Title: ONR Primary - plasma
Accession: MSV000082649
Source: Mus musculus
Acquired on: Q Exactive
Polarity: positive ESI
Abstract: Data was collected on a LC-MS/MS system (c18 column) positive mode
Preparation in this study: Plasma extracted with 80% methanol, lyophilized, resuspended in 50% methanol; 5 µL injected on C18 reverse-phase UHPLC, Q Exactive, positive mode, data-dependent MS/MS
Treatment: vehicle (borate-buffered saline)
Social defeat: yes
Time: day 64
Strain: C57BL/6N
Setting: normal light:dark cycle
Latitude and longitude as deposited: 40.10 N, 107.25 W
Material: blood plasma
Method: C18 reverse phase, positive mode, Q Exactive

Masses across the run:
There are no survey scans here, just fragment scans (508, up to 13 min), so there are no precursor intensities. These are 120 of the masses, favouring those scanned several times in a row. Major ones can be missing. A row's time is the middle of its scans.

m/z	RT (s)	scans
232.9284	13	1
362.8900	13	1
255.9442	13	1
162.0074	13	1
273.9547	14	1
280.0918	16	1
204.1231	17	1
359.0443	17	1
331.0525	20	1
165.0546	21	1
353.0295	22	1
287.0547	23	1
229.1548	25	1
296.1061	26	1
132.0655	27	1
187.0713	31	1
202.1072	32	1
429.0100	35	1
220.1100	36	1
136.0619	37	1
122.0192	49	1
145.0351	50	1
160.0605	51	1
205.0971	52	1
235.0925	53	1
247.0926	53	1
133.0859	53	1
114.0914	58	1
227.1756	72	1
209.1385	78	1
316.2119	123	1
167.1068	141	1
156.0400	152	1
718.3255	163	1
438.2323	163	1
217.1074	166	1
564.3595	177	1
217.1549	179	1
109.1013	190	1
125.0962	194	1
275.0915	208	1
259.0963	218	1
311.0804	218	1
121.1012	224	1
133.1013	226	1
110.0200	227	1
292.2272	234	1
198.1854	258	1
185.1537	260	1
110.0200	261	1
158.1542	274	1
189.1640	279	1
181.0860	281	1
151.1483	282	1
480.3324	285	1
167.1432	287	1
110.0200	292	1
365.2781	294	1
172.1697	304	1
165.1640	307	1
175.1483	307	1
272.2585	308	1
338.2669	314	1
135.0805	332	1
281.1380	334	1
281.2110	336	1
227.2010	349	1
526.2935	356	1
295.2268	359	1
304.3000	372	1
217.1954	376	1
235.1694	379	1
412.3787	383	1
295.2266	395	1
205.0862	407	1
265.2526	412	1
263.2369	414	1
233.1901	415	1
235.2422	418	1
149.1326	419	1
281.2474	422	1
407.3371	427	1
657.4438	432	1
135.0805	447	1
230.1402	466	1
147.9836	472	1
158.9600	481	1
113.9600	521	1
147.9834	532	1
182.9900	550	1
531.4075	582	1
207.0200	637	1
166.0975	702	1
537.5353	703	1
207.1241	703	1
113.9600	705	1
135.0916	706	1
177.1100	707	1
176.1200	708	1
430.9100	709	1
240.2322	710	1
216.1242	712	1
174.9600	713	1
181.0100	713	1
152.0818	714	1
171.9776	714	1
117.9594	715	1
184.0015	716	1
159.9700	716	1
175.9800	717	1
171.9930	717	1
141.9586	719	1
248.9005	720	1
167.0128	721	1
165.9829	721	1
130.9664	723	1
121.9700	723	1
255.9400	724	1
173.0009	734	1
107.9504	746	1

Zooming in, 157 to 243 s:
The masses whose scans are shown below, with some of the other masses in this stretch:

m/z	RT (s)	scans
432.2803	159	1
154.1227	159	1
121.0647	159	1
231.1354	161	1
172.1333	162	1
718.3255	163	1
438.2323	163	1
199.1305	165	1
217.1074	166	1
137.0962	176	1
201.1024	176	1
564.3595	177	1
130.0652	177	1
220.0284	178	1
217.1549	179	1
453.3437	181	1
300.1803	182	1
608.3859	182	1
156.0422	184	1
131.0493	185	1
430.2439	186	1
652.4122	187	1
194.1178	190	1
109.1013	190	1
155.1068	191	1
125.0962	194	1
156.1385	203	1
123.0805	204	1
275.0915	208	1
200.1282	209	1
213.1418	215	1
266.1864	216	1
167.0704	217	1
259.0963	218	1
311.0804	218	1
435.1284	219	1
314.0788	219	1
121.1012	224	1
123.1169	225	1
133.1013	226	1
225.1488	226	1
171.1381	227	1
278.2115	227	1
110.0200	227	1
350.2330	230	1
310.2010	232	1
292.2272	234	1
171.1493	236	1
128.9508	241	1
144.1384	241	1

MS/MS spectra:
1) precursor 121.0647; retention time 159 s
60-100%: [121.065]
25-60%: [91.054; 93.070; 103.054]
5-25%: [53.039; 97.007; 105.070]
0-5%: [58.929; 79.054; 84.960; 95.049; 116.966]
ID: The ion is C8H9O+.
Annotated peaks:
- 53.039 C4H5+ (loss of C4H4O)
- 79.054 C6H7+ (loss of C2H2O)
- 91.054 C7H7+ (loss of CH2O)
- 93.070 C7H9+ (loss of CO)
- 95.049 C6H7O+ (loss of C2H2)
- 103.054 C8H7+ (loss of H2O)
- 121.065 C8H9O+ precursor

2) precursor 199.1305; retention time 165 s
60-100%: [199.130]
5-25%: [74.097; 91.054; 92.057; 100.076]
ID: Ion formula probably C14H16N+. The selected precursor is its M+1 isotope peak.

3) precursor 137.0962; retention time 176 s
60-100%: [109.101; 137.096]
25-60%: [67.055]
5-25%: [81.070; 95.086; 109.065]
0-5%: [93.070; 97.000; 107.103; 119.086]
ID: The ion is C9H13O+.
Annotated peaks:
- 67.055 C5H7+ (loss of C4H6O)
- 81.070 C6H9+ (loss of C3H4O)
- 93.070 C7H9+ (loss of C2H4O)
- 95.086 C7H11+ (loss of C2H2O)
- 109.065 C7H9O+ (loss of C2H4)
- 109.101 C8H13+ (loss of CO)
- 137.096 C9H13O+ precursor

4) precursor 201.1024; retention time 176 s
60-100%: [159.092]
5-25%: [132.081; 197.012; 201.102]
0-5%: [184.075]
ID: The ion is C12H13N2O+.
Annotated peaks:
- 132.081 C9H10N+ (loss of C3H3NO)
- 159.092 C10H11N2+ (loss of C2H2O)
- 201.102 C12H13N2O+ precursor
Ranked candidates for C12H12N2O [M+H]+:
- 1-(2,4-dihydro-1H-pyrrolo[2,3-b]indol-3-yl)ethanone, CC(=O)N1CCc2c1[nH]c1ccccc21: 0.14
- N-(5-aminonaphthalen-1-yl)acetamide, CC(=O)Nc1cccc2c(N)cccc12: 0.08
- something else: 0.78

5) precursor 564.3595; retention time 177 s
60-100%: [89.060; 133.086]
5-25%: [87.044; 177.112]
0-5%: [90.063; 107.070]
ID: [M+NH4]+ of C24H50O13. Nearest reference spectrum dodecaethylene glycol, OCCOCCOCCOCCOCCOCCOCCOCCOCCOCCOCCOCCO; the fit is partial, so an isomer is as likely.
Annotated peaks:
- 87.044 C4H7O2+
- 89.060 C4H9O2+
- 133.086 C6H13O3+
- 177.112 C8H17O4+

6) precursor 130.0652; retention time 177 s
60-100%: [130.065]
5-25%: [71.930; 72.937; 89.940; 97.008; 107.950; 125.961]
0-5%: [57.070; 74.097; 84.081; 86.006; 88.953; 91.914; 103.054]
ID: Ion formula probably C9H8N+.

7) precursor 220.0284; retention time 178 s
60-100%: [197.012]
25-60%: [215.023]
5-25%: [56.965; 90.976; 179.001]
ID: Reads as metal adduct ion.

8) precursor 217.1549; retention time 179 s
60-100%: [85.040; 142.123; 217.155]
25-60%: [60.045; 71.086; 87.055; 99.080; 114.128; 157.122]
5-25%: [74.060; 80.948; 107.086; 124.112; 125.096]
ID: C10H21N2O3+; most likely C10H20N2O3 as [M+H]+. No structure assigned.
Annotated peaks:
- 60.045 C2H6NO+ (loss of C8H15NO2)
- 71.086 C5H11+ (loss of C5H10N2O3)
- 74.060 C3H8NO+ (loss of C7H13NO2)
- 85.040 C3H5N2O+ (loss of C7H16O2)
- 87.055 C3H7N2O+ (loss of C7H14O2)
- 99.080 C6H11O+ (loss of C4H10N2O2)
- 107.086 C8H11+
- 114.128 C7H16N+ (loss of C3H5NO3)
- 124.112 C8H14N+ (loss of C2H7NO3)
- 125.096 C8H13O+ (loss of C2H8N2O2)
- 142.123 C8H16NO+ (loss of C2H5NO2)
- 157.122 C9H17O2+ (loss of CH4N2O)
- 217.155 C10H21N2O3+ precursor

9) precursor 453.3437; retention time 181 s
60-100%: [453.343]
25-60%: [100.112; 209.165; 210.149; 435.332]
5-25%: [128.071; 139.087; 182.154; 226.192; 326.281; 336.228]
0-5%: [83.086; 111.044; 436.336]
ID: The ion is C24H45N4O4+. Class: Lactams.
Annotated peaks:
- 83.086 C6H11+
- 100.112 C6H14N+
- 111.044 C6H7O2+
- 128.071 C6H10NO2+
- 139.087 C7H11N2O+
- 182.154 C11H20NO+
- 209.165 C12H21N2O+
- 210.149 C12H20NO2+
- 226.192 C12H24N3O+
- 326.281 C18H36N3O2+ (loss of C6H9NO2)
- 336.228 C18H30N3O3+ (loss of C6H15NO)
- 435.332 C24H43N4O3+ (loss of H2O)
- 453.343 C24H45N4O4+ precursor

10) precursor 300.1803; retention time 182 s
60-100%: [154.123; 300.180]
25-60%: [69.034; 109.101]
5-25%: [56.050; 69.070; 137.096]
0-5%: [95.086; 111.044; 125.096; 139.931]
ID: The ion is C15H26NO5+.
Annotated peaks:
- 56.050 C3H6N+
- 69.034 C4H5O+
- 69.070 C5H9+
- 95.086 C7H11+
- 109.101 C8H13+ (loss of C7H13NO5)
- 111.044 C6H7O2+ (loss of C9H19NO3)
- 125.096 C8H13O+ (loss of C7H13NO4)
- 137.096 C9H13O+ (loss of C6H13NO4)
- 154.123 C9H16NO+ (loss of C6H10O4)
- 300.180 C15H26NO5+ precursor

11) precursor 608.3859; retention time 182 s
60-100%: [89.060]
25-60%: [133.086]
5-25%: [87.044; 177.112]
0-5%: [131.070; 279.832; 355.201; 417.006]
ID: [M+NH4]+ of C26H54O14: HO-PEG13-OH, OCCOCCOCCOCCOCCOCCOCCOCCOCCOCCOCCOCCOCCO. Class: Organooxygen compounds.
Annotated peaks:
- 87.044 C4H7O2+
- 89.060 C4H9O2+ from *CCOCCO
- 133.086 C6H13O3+ from *CCOCCOCCO
- 177.112 C8H17O4+ from *CCOCCOCCOCCO
Ranked candidates for C26H54O14 [M+NH4]+:
- HO-PEG13-OH, OCCOCCOCCOCCOCCOCCOCCOCCOCCOCCOCCOCCOCCO: 0.97
- something else: 0.03

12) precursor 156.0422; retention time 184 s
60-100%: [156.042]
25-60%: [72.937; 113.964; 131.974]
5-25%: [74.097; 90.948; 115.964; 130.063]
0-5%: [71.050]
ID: Unknown.

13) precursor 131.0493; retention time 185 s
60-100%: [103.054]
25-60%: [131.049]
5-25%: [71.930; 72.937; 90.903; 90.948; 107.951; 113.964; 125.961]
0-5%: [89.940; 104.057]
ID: The ion is C9H7O+.
Annotated peaks:
- 103.054 C8H7+ (loss of CO)
- 131.049 C9H7O+ precursor
Ranked candidates for C9H8O2 [M+H-H2O]+:
- Cinnamic acid, O=C(O)C=Cc1ccccc1: 0.14
- something else: 0.86

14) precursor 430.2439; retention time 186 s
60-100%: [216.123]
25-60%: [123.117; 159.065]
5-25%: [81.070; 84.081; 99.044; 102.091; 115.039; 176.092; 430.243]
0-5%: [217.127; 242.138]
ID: The ion is C21H36NO8+.
Annotated peaks:
- 81.070 C6H9+
- 84.081 C5H10N+
- 99.044 C5H7O2+
- 102.091 C5H12NO+
- 115.039 C5H7O3+
- 123.117 C9H15+
- 159.065 C7H11O4+
- 176.092 C7H14NO4+
- 216.123 C10H18NO4+
- 430.243 C21H36NO8+ precursor

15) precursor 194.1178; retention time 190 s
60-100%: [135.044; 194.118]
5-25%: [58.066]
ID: C11H16NO2+; most likely C11H15NO2 as [M+H]+. No structure assigned.
Annotated peaks:
- 58.066 C3H8N+ (loss of C8H8O2)
- 135.044 C8H7O2+ (loss of C3H9N)
- 194.118 C11H16NO2+ precursor
Ranked candidates for C11H15NO2 [M+H]+:
- 1,3-Benzodioxolylbutanamine, CCC(N)Cc1ccc2c(c1)OCO2: 0.22
- 3-[[ethyl(methyl)amino]methyl]benzoic acid, CCN(C)Cc1cccc(C(=O)O)c1: 0.05
- CNC(C)Cc1cccc(C(=O)O)c1 (in silico): 0.03
- something else: 0.70

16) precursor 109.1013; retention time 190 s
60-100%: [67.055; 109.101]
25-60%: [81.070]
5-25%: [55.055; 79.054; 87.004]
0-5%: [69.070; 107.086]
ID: The ion is C8H13+.
Annotated peaks:
- 55.055 C4H7+ (loss of C4H6)
- 67.055 C5H7+ (loss of C3H6)
- 79.054 C6H7+ (loss of C2H6)
- 81.070 C6H9+ (loss of C2H4)
- 109.101 C8H13+ precursor

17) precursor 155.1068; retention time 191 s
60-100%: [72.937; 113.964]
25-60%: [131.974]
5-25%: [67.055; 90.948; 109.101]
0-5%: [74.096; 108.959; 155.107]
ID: Ion formula probably C9H15O2+. The call may need more than this one scan. Much of the strong signal is not assigned to this ion.

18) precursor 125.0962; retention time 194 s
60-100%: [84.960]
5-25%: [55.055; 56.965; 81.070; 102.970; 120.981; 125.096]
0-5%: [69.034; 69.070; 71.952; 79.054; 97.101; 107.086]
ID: C8H13O+; most likely C8H12O as [M+H]+. No structure assigned. Much of the strong signal is not assigned to this ion.

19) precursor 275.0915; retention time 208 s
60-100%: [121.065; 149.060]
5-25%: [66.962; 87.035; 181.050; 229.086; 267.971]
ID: C15H15O5+; most likely C15H14O5 as [M+H]+. No structure assigned.
Annotated peaks:
- 121.065 C8H9O+ (loss of C7H6O4)
- 149.060 C9H9O2+ (loss of C6H6O3)
- 181.050 C9H9O4+ (loss of C6H6O)
- 229.086 C14H13O3+ (loss of CH2O2)
Ranked candidates for C15H14O5 [M+H]+:
- 6'-Hydroxy-O-desmethylangolensin, CC(C(=O)c1c(O)cc(O)cc1O)c1ccc(O)cc1: 0.27
- 3'-Hydroxy-O-desmethylangolensin, CC(C(=O)c1ccc(O)c(O)c1O)c1ccc(O)cc1: 0.17
- 5'-Hydroxy-O-desmethylangolensin, CC(C(=O)c1cc(O)c(O)cc1O)c1ccc(O)cc1: 0.14
- 2,5-dihydroxy-4-[1-(4-hydroxyphenyl)ethyl]benzoic acid, CC(c1ccc(O)cc1)c1cc(O)c(C(=O)O)cc1O: 0.04
- something else: 0.38

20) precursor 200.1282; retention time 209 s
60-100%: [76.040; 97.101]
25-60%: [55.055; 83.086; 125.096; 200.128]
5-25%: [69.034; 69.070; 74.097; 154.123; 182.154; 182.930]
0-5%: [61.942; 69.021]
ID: The ion is C10H18NO3+.
Annotated peaks:
- 55.055 C4H7+ (loss of C6H11NO3)
- 69.034 C4H5O+ (loss of C6H13NO2)
- 69.070 C5H9+ (loss of C5H9NO3)
- 74.097 C4H12N+ (loss of C6H6O3)
- 76.040 C2H6NO2+ (loss of C8H12O)
- 83.086 C6H11+ (loss of C4H7NO3)
- 97.101 C7H13+ (loss of C3H5NO3)
- 125.096 C8H13O+ (loss of C2H5NO2)
- 154.123 C9H16NO+ (loss of CH2O2)
- 200.128 C10H18NO3+ precursor

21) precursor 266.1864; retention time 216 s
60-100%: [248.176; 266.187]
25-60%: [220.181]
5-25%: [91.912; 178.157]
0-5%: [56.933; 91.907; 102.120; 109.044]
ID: The ion is C14H24N3O2+.
Annotated peaks:
- 220.181 C13H22N3+ (loss of CH2O2)
- 248.176 C14H22N3O+ (loss of H2O)
- 266.187 C14H24N3O2+ precursor

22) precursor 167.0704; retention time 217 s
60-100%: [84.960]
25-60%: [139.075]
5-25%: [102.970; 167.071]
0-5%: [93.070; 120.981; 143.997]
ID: Ion formula probably C9H11O3+. Much of the strong signal is not assigned to this ion.

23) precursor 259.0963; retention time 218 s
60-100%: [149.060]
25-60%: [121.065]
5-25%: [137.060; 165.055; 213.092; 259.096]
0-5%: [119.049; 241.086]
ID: The ion is C15H15O4+.
Annotated peaks:
- 121.065 C8H9O+ (loss of C7H6O3)
- 137.060 C8H9O2+ (loss of C7H6O2)
- 149.060 C9H9O2+ (loss of C6H6O2)
- 165.055 C9H9O3+ (loss of C6H6O)
- 213.092 C14H13O2+ (loss of CH2O2)
- 241.086 C15H13O3+ (loss of H2O)
- 259.096 C15H15O4+ precursor

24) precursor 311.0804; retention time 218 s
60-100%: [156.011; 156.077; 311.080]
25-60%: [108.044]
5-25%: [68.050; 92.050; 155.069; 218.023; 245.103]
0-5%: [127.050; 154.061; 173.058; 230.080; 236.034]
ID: Neutral formula C12H14N4O4S ([M+H]+); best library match Sulfadimethoxine, SMILES COc1cc(NS(=O)(=O)c2ccc(N)cc2)nc(OC)n1.
Annotated peaks:
- 92.050 C6H6N+ from *c1ccc(N)cc1
- 108.044 C6H6NO+
- 127.050 C5H7N2O2+ (loss of C7H8N2O2S)
- 154.061 C6H8N3O2+ from *Nc1cc(OC)nc(OC)n1
- 156.011 C6H6NO2S+ from *S(=O)(=O)c1ccc(N)cc1
- 156.077 C6H10N3O2+ from *Nc1cc(OC)nc(OC)n1
- 218.023 C6H8N3O4S+ from *S(=O)(=O)Nc1cc(OC)nc(OC)n1
- 245.103 C12H13N4O2+ (loss of H2O2S)
- 311.080 C12H15N4O4S+ precursor

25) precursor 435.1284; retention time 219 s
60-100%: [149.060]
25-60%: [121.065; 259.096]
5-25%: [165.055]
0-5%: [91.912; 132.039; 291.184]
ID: C21H23O10+; most likely C21H22O10 as [M+H]+. No structure assigned.
Annotated peaks:
- 121.065 C8H9O+
- 149.060 C9H9O2+
- 165.055 C9H9O3+
- 259.096 C15H15O4+ (loss of C6H8O6)
Ranked candidates for C21H22O10 [M+H]+:
- CC(C(=O)c1ccc(OC2OC(C(=O)O)C(O)C(O)C2O)cc1O)c1ccc(O)cc1: 0.23
- something else: 0.77

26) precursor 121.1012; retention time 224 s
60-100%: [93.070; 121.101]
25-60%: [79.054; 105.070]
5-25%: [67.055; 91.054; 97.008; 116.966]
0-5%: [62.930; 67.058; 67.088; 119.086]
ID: The ion is C9H13+.
Annotated peaks:
- 67.055 C5H7+ (loss of C4H6)
- 79.054 C6H7+ (loss of C3H6)
- 91.054 C7H7+ (loss of C2H6)
- 93.070 C7H9+ (loss of C2H4)
- 105.070 C8H9+ (loss of CH4)
- 121.101 C9H13+ precursor

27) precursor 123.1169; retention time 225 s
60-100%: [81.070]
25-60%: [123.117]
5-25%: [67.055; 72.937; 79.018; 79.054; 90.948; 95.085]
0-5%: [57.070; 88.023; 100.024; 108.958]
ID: The ion is C9H15+.
Annotated peaks:
- 67.055 C5H7+ (loss of C4H8)
- 79.054 C6H7+ (loss of C3H8)
- 81.070 C6H9+ (loss of C3H6)
- 95.085 C7H11+ (loss of C2H4)
- 123.117 C9H15+ precursor

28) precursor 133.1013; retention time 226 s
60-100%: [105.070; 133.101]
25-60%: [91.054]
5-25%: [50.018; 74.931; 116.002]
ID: The ion is C10H13+.
Annotated peaks:
- 91.054 C7H7+ (loss of C3H6)
- 105.070 C8H9+ (loss of C2H4)
- 133.101 C10H13+ precursor

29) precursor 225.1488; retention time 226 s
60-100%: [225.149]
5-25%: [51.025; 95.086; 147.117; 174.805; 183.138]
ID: C13H21O3+; most likely C13H20O3 as [M+H]+. No structure assigned.
Annotated peaks:
- 95.086 C7H11+ (loss of C6H10O3)
- 147.117 C11H15+ (loss of C2H6O3)
- 183.138 C11H19O2+ (loss of C2H2O)
- 225.149 C13H21O3+ precursor
Ranked candidates:
- CC(=O)OCC1OC12C1CCC(C1)C2(C)C as [M+H]+: 0.12
- Speciosin S, CC(=O)OCC(C)=CCC1CC(O)CCC1O as [M+H-H2O]+: 0.04
- something else: 0.84

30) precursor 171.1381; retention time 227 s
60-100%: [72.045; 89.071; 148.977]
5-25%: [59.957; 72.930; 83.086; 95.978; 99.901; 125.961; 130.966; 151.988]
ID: The ion is C10H19O2+. A better scan would help confirm this. Much of the strong signal is not assigned to this ion.

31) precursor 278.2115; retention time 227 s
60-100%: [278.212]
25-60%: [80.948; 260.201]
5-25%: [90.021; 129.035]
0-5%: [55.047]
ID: C17H28NO2+; most likely C17H27NO2 as [M+H]+. No structure assigned.

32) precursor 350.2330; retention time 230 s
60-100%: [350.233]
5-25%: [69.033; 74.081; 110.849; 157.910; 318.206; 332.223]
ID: The ion is C20H32NO4+.

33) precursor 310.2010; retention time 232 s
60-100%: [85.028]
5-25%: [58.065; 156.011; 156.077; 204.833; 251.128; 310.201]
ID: The ion is C17H28NO4+.
Annotated peaks:
- 58.065 C3H8N+
- 85.028 C4H5O2+
- 251.128 C14H19O4+ (loss of C3H9N)
- 310.201 C17H28NO4+ precursor

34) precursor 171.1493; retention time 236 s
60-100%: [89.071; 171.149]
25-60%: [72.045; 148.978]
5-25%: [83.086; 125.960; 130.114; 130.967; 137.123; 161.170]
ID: C9H19N2O+; most likely C9H18N2O as [M+H]+. No structure assigned.
Annotated peaks:
- 72.045 C3H6NO+ (loss of C6H13N)
- 83.086 C6H11+ (loss of C3H8N2O)
- 89.071 C3H9N2O+ (loss of C6H10)
- 171.149 C9H19N2O+ precursor
Ranked candidates for C9H18N2O [M+H]+:
- 3-Cyclohexyl-1,1-dimethylurea, CN(C)C(=O)NC1CCCCC1: 0.27
- something else: 0.73

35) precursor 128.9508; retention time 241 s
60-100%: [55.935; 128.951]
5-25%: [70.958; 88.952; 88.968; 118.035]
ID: Reads as inorganic or metal-containing ion.

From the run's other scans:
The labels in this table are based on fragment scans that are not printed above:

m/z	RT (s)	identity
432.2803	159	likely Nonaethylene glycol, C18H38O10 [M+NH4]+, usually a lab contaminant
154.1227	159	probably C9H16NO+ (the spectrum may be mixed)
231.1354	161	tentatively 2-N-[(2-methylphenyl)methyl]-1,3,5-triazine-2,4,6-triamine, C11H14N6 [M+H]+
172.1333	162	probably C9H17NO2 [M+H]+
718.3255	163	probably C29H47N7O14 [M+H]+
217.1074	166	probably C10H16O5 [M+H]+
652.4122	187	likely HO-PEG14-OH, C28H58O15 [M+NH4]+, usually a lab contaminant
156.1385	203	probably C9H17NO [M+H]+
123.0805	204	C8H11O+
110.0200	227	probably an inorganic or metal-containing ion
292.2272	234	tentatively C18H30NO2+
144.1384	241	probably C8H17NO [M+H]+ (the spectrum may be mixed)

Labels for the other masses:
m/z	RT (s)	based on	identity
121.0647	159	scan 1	C8H9O+
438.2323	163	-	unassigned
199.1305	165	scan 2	perhaps an isotope peak of C14H16N+
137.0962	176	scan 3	C9H13O+
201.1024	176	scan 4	C12H13N2O+
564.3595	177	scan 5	tentatively dodecaethylene glycol or an isomer, C24H50O13 [M+NH4]+, usually a lab contaminant
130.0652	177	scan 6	tentatively C9H8N+
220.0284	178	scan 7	probably a metal adduct ion
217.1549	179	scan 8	probably C10H20N2O3 [M+H]+
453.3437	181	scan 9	C24H45N4O4+
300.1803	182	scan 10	C15H26NO5+
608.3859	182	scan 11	HO-PEG13-OH, C26H54O14 [M+NH4]+, usually a lab contaminant
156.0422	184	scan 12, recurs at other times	unassigned (perhaps background, or a peak's tail)
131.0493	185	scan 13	C9H7O+
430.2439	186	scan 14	C21H36NO8+
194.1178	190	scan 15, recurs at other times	probably C11H15NO2 [M+H]+ (perhaps background, or a peak's tail)
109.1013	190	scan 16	C8H13+
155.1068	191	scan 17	tentatively C9H15O2+ (the spectrum may be mixed)
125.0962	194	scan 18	probably C8H12O [M+H]+ (the spectrum may be mixed)
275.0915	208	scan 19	probably C15H14O5 [M+H]+
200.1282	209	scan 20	C10H18NO3+
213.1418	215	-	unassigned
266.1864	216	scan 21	C14H24N3O2+
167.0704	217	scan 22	tentatively C9H11O3+ (the spectrum may be mixed)
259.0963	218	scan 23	C15H15O4+
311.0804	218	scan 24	putatively Sulfadimethoxine, C12H14N4O4S [M+H]+, often an added standard
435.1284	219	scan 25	probably C21H22O10 [M+H]+
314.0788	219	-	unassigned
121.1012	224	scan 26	C9H13+
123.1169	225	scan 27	C9H15+
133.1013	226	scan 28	C10H13+
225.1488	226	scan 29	probably C13H20O3 [M+H]+
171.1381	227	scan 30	probably C10H19O2+ (the spectrum may be mixed)
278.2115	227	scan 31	probably C17H27NO2 [M+H]+
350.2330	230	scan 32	probably C20H32NO4+
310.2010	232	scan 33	C17H28NO4+
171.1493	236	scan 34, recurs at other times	probably C9H18N2O [M+H]+ (perhaps background, or a peak's tail)
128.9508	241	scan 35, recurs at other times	probably an inorganic or metal-containing ion (perhaps background, or a peak's tail)